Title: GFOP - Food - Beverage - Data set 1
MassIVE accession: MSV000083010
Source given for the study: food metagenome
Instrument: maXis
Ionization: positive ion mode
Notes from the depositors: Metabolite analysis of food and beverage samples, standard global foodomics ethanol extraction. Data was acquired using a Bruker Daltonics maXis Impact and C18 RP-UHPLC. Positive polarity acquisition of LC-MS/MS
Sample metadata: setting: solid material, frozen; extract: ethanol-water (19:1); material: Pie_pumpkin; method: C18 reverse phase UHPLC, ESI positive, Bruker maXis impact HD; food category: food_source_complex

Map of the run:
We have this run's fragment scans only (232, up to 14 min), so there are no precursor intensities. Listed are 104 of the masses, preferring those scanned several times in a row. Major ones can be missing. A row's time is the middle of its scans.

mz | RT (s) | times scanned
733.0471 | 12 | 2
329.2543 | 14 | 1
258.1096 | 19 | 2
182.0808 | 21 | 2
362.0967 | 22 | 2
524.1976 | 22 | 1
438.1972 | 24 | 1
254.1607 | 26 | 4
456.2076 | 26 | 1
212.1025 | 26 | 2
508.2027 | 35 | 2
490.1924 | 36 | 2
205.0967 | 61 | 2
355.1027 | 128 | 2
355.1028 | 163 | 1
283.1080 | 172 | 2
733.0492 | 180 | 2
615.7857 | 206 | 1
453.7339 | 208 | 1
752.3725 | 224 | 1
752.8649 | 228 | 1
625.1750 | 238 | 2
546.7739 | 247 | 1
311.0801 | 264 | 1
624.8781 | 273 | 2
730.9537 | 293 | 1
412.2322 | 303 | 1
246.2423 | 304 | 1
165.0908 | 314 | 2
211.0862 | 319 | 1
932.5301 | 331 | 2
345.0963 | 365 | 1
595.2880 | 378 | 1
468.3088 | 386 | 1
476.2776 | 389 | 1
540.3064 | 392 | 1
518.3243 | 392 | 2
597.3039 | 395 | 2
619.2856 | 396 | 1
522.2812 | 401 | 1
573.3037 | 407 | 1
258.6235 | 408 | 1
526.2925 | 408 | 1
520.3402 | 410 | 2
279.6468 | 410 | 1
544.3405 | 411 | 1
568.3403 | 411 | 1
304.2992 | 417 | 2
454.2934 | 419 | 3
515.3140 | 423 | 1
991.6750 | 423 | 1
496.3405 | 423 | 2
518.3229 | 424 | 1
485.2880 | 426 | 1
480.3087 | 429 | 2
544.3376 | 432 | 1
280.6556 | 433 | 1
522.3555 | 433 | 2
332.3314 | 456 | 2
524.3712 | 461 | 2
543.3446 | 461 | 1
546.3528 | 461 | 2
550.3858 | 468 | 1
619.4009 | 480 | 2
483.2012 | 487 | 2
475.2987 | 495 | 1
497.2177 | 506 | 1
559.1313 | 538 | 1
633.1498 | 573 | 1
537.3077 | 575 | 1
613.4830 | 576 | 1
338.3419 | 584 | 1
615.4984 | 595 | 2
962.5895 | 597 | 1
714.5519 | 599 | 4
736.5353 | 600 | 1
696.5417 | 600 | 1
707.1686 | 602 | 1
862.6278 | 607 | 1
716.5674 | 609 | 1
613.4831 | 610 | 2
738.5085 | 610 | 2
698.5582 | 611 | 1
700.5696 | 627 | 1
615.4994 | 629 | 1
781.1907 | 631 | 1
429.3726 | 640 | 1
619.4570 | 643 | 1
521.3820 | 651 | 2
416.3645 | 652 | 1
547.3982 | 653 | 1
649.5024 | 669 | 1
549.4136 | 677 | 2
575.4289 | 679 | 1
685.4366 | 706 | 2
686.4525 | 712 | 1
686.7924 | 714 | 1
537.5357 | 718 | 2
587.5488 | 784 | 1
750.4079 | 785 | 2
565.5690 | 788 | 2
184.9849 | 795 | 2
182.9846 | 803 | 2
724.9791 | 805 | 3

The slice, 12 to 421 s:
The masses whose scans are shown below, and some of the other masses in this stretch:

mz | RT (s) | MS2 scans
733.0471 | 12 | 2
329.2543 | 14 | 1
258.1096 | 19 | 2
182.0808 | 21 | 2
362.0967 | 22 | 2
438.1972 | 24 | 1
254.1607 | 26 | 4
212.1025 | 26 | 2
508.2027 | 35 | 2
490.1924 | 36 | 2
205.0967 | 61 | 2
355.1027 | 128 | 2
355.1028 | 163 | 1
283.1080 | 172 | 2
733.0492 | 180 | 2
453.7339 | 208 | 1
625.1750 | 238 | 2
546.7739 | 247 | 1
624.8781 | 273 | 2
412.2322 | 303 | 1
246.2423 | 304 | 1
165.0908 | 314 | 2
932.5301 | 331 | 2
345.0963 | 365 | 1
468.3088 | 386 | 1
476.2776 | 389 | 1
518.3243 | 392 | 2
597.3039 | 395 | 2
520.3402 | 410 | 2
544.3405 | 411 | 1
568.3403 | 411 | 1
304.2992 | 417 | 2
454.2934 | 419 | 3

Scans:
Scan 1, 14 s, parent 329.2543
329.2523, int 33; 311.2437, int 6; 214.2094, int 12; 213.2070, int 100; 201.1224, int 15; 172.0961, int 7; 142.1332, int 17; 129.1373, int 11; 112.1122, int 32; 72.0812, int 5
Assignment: Formula candidates: C16H33N4O3+ 0.82. The first would be C16H32N4O3 as [M+H]+. Assuming C16H33N4O3+: assigned ions: 311.2437 C16H31N4O2+, 213.2070 C11H25N4+, 201.1224 C9H17N2O3+, 172.0961 C8H14NO3+, 142.1332 C7H16N3+, 112.1122 C7H14N+, 72.0812 C4H10N+.

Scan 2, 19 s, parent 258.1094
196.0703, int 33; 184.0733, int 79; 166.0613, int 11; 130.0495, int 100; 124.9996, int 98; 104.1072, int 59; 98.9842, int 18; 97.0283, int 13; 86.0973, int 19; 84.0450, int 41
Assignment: Tentative composition C8H21NO6P+. (p = 0.66).
Annotated peaks: 84.0450 = C4H6NO+; 86.0973 = C5H12N+; 97.0283 = C5H5O2+; 98.9842 = H4O4P+; 104.1072 = C5H14NO+; 124.9996 = C2H6O4P+; 130.0495 = C5H8NO3+; 184.0733 = C5H15NO4P+

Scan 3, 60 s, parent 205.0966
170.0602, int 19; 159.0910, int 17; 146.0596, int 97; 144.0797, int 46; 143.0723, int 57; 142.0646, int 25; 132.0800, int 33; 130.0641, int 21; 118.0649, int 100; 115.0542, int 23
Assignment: C11H12N2O2, seen as [M+H]+. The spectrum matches Tryptophan, C(c1c[nH]c2ccccc12)C(N)C(=O)O (MSI level 2).
Annotated peaks: 115.0542 = C9H7+; 118.0649 = C8H8N+ (*c1c[nH]c2ccccc12); 130.0641 = C9H8N+ indolylmethyl (quinolinium); 132.0800 = C9H10N+ (*Cc1c[nH]c2ccccc12); 142.0646 = C10H8N+; 143.0723 = C10H9N+•; 146.0596 = C9H8NO+; 159.0910 = C10H11N2+ tryptophan immonium; 170.0602 = C11H8NO+

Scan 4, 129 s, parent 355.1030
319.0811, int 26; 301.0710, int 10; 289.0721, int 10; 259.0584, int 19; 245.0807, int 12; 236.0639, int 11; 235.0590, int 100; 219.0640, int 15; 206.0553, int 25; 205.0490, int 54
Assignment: [M+H]+ of C16H18O9; a weak lead is Biflorin, Cc1cc(=O)c2c(O)c(C3OC(CO)C(O)C(O)C3O)c(O)cc2o1 or something close to it. (p = 0.52).
Ranked candidates for C16H18O9 [M+H]+: Biflorin, Cc1cc(=O)c2c(O)c(C3OC(CO)C(O)C(O)C3O)c(O)cc2o1: 0.24; Isobiflorin, Cc1cc(=O)c2c(O)cc(O)c(C3OC(CO)C(O)C(O)C3O)c2o1: 0.21; none of these: 0.55
Annotated peaks: 205.0490 = C11H9O4+; 219.0640 = C12H11O4+; 235.0590 = C12H11O5+; 245.0807 = C14H13O4+; 289.0721 = C15H13O6+; 301.0710 = C16H13O6+; 319.0811 = C16H15O7+

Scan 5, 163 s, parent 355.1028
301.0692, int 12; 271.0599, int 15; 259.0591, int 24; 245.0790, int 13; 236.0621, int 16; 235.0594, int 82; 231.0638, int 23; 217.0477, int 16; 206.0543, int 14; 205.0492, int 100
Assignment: [M+H]+ of C16H18O9; a weak lead is Biflorin, Cc1cc(=O)c2c(O)c(C3OC(CO)C(O)C(O)C3O)c(O)cc2o1 or something close to it. (p = 0.51).
Ranked candidates for C16H18O9 [M+H]+: Biflorin, Cc1cc(=O)c2c(O)c(C3OC(CO)C(O)C(O)C3O)c(O)cc2o1: 0.20; Isobiflorin, Cc1cc(=O)c2c(O)cc(O)c(C3OC(CO)C(O)C(O)C3O)c2o1: 0.20; none of these: 0.60
Annotated peaks: 205.0492 = C11H9O4+; 231.0638 = C13H11O4+; 235.0594 = C12H11O5+; 259.0591 = C14H11O5+; 271.0599 = C15H11O5+; 301.0692 = C16H13O6+

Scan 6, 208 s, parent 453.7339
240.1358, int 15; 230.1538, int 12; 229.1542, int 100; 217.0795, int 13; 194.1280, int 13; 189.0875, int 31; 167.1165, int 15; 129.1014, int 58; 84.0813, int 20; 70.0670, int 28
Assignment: Low-mass fragments fit 84.0813 C5H10N+. Possible markers: 84.0813 (lysine or pipecolate immonium).

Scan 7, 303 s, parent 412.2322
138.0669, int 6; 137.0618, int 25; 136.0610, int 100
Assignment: Tentatively CCCCCC(CC(=O)CCc1ccc(O)c(OC)c1)n1cnc2c(N)ncnc21 (C22H29N5O3, [M+H]+). (p = 0.65). Class: Imidazopyrimidines.
Ranked candidates for C22H29N5O3 [M+H]+: CCCCCC(CC(=O)CCc1ccc(O)c(OC)c1)n1cnc2c(N)ncnc21: 0.65; none of these: 0.35
Annotated peaks: 136.0610 = C5H6N5+

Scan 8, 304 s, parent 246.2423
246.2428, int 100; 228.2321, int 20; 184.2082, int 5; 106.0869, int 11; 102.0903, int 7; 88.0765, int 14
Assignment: The ion is C14H32NO2+. (p = 1.00).
Annotated peaks: 228.2321 = C14H30NO+; 246.2428 = C14H32NO2+ (precursor)

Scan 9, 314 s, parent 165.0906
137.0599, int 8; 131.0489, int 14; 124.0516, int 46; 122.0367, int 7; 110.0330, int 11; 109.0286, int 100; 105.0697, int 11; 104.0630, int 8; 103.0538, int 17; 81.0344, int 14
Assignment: The ion is C10H13O2+. (p = 1.00). Class: Phenols.
Annotated peaks: 81.0344 = C5H5O+; 103.0538 = C8H7+; 105.0697 = C8H9+; 109.0286 = C6H5O2+; 124.0516 = C7H8O2+•; 131.0489 = C9H7O+; 137.0599 = C8H9O2+

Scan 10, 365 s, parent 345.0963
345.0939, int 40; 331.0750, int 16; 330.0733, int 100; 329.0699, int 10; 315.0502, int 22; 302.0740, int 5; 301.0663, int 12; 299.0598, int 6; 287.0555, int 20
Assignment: Likely Pachypodol, COc1cc(O)c2c(=O)c(OC)c(-c3ccc(O)c(OC)c3)oc2c1 or a close isomer (C18H16O7, [M+H]+). (p = 0.86).
Ranked candidates for C18H16O7 [M+H]+: Pachypodol, COc1cc(O)c2c(=O)c(OC)c(-c3ccc(O)c(OC)c3)oc2c1: 0.34; Ayanin, COc1cc(O)c2c(=O)c(OC)c(-c3ccc(OC)c(O)c3)oc2c1: 0.11; none of these: 0.55
Annotated peaks: 287.0555 = C15H11O6+; 315.0502 = C16H11O7+; 330.0733 = C17H14O7+•; 345.0939 = C18H17O7+ (precursor)

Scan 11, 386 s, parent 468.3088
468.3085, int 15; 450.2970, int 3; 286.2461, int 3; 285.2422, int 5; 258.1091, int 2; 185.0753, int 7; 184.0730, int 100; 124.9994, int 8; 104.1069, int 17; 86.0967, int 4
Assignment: lysophosphatidylcholine; LPC 14:0; C22H46NO7P; [M+H]+.
Annotated peaks: 104.1069 = C5H14NO+; 124.9994 = C2H6O4P+; 184.0730 = C5H15NO4P+; 285.2422 = C17H33O3+; 468.3085 = C22H47NO7P+ (precursor)

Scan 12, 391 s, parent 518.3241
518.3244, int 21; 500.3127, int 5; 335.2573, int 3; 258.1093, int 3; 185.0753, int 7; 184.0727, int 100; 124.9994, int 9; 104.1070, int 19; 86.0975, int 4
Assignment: lysophosphatidylcholine; LPC 18:3; C26H48NO7P; [M+H]+.
Annotated peaks: 104.1070 = C5H14NO+; 124.9994 = C2H6O4P+; 184.0727 = C5H15NO4P+; 500.3127 = C26H47NO6P+; 518.3244 = C26H49NO7P+ (precursor)

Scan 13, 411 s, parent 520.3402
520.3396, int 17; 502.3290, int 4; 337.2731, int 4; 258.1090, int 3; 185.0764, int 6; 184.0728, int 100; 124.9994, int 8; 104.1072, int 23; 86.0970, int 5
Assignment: Fragments are those of a lysophosphatidylcholine. Mass fits LPC 18:2, C26H50NO7P, as [M+H]+.
Annotated peaks: 86.0970 = C5H12N+; 104.1072 = C5H14NO+; 124.9994 = C2H6O4P+; 184.0728 = C5H15NO4P+; 520.3396 = C26H51NO7P+ (precursor)

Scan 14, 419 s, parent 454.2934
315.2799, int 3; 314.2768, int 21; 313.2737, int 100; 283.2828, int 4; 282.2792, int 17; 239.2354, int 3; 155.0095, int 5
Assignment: [M+H]+ of LPE 16:0, C21H44NO7P (rule-based lipid annotation).
Annotated peaks: 155.0095 = C3H8O5P+; 282.2792 = C18H36NO+; 313.2737 = C19H37O3+

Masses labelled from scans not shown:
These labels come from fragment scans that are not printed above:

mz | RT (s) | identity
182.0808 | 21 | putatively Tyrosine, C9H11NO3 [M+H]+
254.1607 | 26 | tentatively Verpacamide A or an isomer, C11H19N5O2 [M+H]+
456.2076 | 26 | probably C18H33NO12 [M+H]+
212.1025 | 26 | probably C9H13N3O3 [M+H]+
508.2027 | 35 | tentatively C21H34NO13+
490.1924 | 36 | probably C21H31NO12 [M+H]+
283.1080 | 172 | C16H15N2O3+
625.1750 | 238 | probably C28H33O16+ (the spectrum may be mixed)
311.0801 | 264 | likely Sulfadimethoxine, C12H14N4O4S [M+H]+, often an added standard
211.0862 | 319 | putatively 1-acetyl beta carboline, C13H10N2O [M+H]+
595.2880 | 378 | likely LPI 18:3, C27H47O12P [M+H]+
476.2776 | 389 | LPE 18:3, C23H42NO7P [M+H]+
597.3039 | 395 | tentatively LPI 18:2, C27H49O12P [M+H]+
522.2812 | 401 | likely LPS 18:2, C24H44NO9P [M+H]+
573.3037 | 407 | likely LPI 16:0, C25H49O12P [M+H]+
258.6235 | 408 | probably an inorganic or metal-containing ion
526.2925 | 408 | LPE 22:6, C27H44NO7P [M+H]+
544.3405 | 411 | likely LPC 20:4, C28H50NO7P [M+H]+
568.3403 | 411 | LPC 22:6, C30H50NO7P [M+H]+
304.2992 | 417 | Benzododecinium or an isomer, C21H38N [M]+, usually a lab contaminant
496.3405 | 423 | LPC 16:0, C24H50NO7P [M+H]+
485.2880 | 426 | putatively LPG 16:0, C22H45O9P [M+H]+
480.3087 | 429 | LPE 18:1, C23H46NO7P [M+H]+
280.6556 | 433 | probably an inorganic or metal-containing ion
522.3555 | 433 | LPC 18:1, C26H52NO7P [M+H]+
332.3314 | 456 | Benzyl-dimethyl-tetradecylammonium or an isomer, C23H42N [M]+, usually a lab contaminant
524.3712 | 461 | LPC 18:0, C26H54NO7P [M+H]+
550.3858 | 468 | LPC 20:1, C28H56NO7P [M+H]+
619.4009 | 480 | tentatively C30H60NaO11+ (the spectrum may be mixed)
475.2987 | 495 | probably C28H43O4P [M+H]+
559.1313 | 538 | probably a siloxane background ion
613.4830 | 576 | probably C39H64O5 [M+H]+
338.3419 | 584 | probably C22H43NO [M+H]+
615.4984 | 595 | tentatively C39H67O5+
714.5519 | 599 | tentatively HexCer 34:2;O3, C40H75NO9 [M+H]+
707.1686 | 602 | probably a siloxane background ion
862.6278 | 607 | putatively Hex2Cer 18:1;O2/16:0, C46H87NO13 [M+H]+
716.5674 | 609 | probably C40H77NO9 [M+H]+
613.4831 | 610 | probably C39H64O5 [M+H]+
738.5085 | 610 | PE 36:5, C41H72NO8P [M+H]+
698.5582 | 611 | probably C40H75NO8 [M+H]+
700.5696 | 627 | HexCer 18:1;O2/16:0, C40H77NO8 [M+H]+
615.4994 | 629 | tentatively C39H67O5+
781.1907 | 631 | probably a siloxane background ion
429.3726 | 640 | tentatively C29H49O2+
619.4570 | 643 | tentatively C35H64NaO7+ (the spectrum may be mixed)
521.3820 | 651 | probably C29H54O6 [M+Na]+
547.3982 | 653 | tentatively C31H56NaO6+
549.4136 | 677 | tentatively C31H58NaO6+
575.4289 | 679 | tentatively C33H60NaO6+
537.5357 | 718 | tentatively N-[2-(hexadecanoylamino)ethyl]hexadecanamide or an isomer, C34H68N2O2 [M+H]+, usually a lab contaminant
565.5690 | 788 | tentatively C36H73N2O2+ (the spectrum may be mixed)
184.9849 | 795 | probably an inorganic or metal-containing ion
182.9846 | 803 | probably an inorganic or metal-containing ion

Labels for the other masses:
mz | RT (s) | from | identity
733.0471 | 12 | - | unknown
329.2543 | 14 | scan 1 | unknown
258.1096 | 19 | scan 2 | tentatively C8H21NO6P+
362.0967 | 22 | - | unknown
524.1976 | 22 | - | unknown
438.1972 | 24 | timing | probably [M+H-H2O]+ of the molecule that gives 456.2076 (C18H33NO12)
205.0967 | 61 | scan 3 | putatively Tryptophan, C11H12N2O2 [M+H]+
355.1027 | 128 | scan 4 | tentatively Biflorin or an isomer, C16H18O9 [M+H]+
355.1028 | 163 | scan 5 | tentatively Biflorin or an isomer, C16H18O9 [M+H]+
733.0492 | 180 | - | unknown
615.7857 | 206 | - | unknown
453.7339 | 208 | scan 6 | unknown
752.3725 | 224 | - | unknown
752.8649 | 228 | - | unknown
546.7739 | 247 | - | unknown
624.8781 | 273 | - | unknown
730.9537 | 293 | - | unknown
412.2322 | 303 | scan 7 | tentatively CCCCCC(CC(=O)CCc1ccc(O)c(OC)c1)n1cnc2c(N)ncnc21, C22H29N5O3 [M+H]+
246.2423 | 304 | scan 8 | C14H32NO2+
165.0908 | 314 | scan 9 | C10H13O2+
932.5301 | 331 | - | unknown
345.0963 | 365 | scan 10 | likely Pachypodol or an isomer, C18H16O7 [M+H]+
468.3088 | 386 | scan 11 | LPC 14:0, C22H46NO7P [M+H]+
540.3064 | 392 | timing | probably [M+Na]+ of the molecule that gives 518.3243 (LPC 18:3)
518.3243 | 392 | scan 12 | LPC 18:3, C26H48NO7P [M+H]+
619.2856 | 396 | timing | probably [M+Na]+ of the molecule that gives 597.3039 (tentatively LPI 18:2)
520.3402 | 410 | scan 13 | LPC 18:2, C26H50NO7P [M+H]+
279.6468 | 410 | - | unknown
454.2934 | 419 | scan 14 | LPE 16:0, C21H44NO7P [M+H]+
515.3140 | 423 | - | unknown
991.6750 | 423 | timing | probably [2M+H]+ of the molecule that gives 496.3405 (LPC 16:0)
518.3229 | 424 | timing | probably [M+Na]+ of the molecule that gives 496.3405 (LPC 16:0)
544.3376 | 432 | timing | probably [M+Na]+ of the molecule that gives 522.3555 (LPC 18:1)
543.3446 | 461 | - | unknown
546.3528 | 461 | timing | probably [M+Na]+ of the molecule that gives 524.3712 (LPC 18:0)
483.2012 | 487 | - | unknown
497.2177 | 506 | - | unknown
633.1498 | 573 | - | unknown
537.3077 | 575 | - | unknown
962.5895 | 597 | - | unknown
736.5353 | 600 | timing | probably [M+Na]+ of the molecule that gives 714.5519 (tentatively HexCer 34:2;O3)
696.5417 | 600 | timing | probably [M+H-H2O]+ of the molecule that gives 714.5519 (tentatively HexCer 34:2;O3)
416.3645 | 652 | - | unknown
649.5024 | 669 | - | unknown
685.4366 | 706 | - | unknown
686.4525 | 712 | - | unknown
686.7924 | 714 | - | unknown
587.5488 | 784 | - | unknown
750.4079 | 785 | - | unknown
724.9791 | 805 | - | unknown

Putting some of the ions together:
- At 26 s, 2 masses probably come from one molecule, C18H33NO12: 456.2076 [M+H]+ and 438.1972 [M+H-H2O]+.
- At 392 s, 2 masses probably come from one molecule, LPC 18:3 (C26H48NO7P): 518.3243 [M+H]+ and 540.3064 [M+Na]+.
- At 395 s, 2 masses probably come from one molecule, tentatively LPI 18:2 (C27H49O12P): 597.3039 [M+H]+ and 619.2856 [M+Na]+.
- At 423 s, 3 masses probably come from one molecule, LPC 16:0 (C24H50NO7P): 496.3405 [M+H]+, 518.3229 [M+Na]+ and 991.6750 [2M+H]+.
- At 433 s, 2 masses probably come from one molecule, LPC 18:1 (C26H52NO7P): 522.3555 [M+H]+ and 544.3376 [M+Na]+.
- At 461 s, 2 masses probably come from one molecule, LPC 18:0 (C26H54NO7P): 524.3712 [M+H]+ and 546.3528 [M+Na]+.
- At 599 s, 3 masses probably come from one molecule, tentatively HexCer 34:2;O3 (C40H75NO9): 714.5519 [M+H]+, 736.5353 [M+Na]+ and 696.5417 [M+H-H2O]+.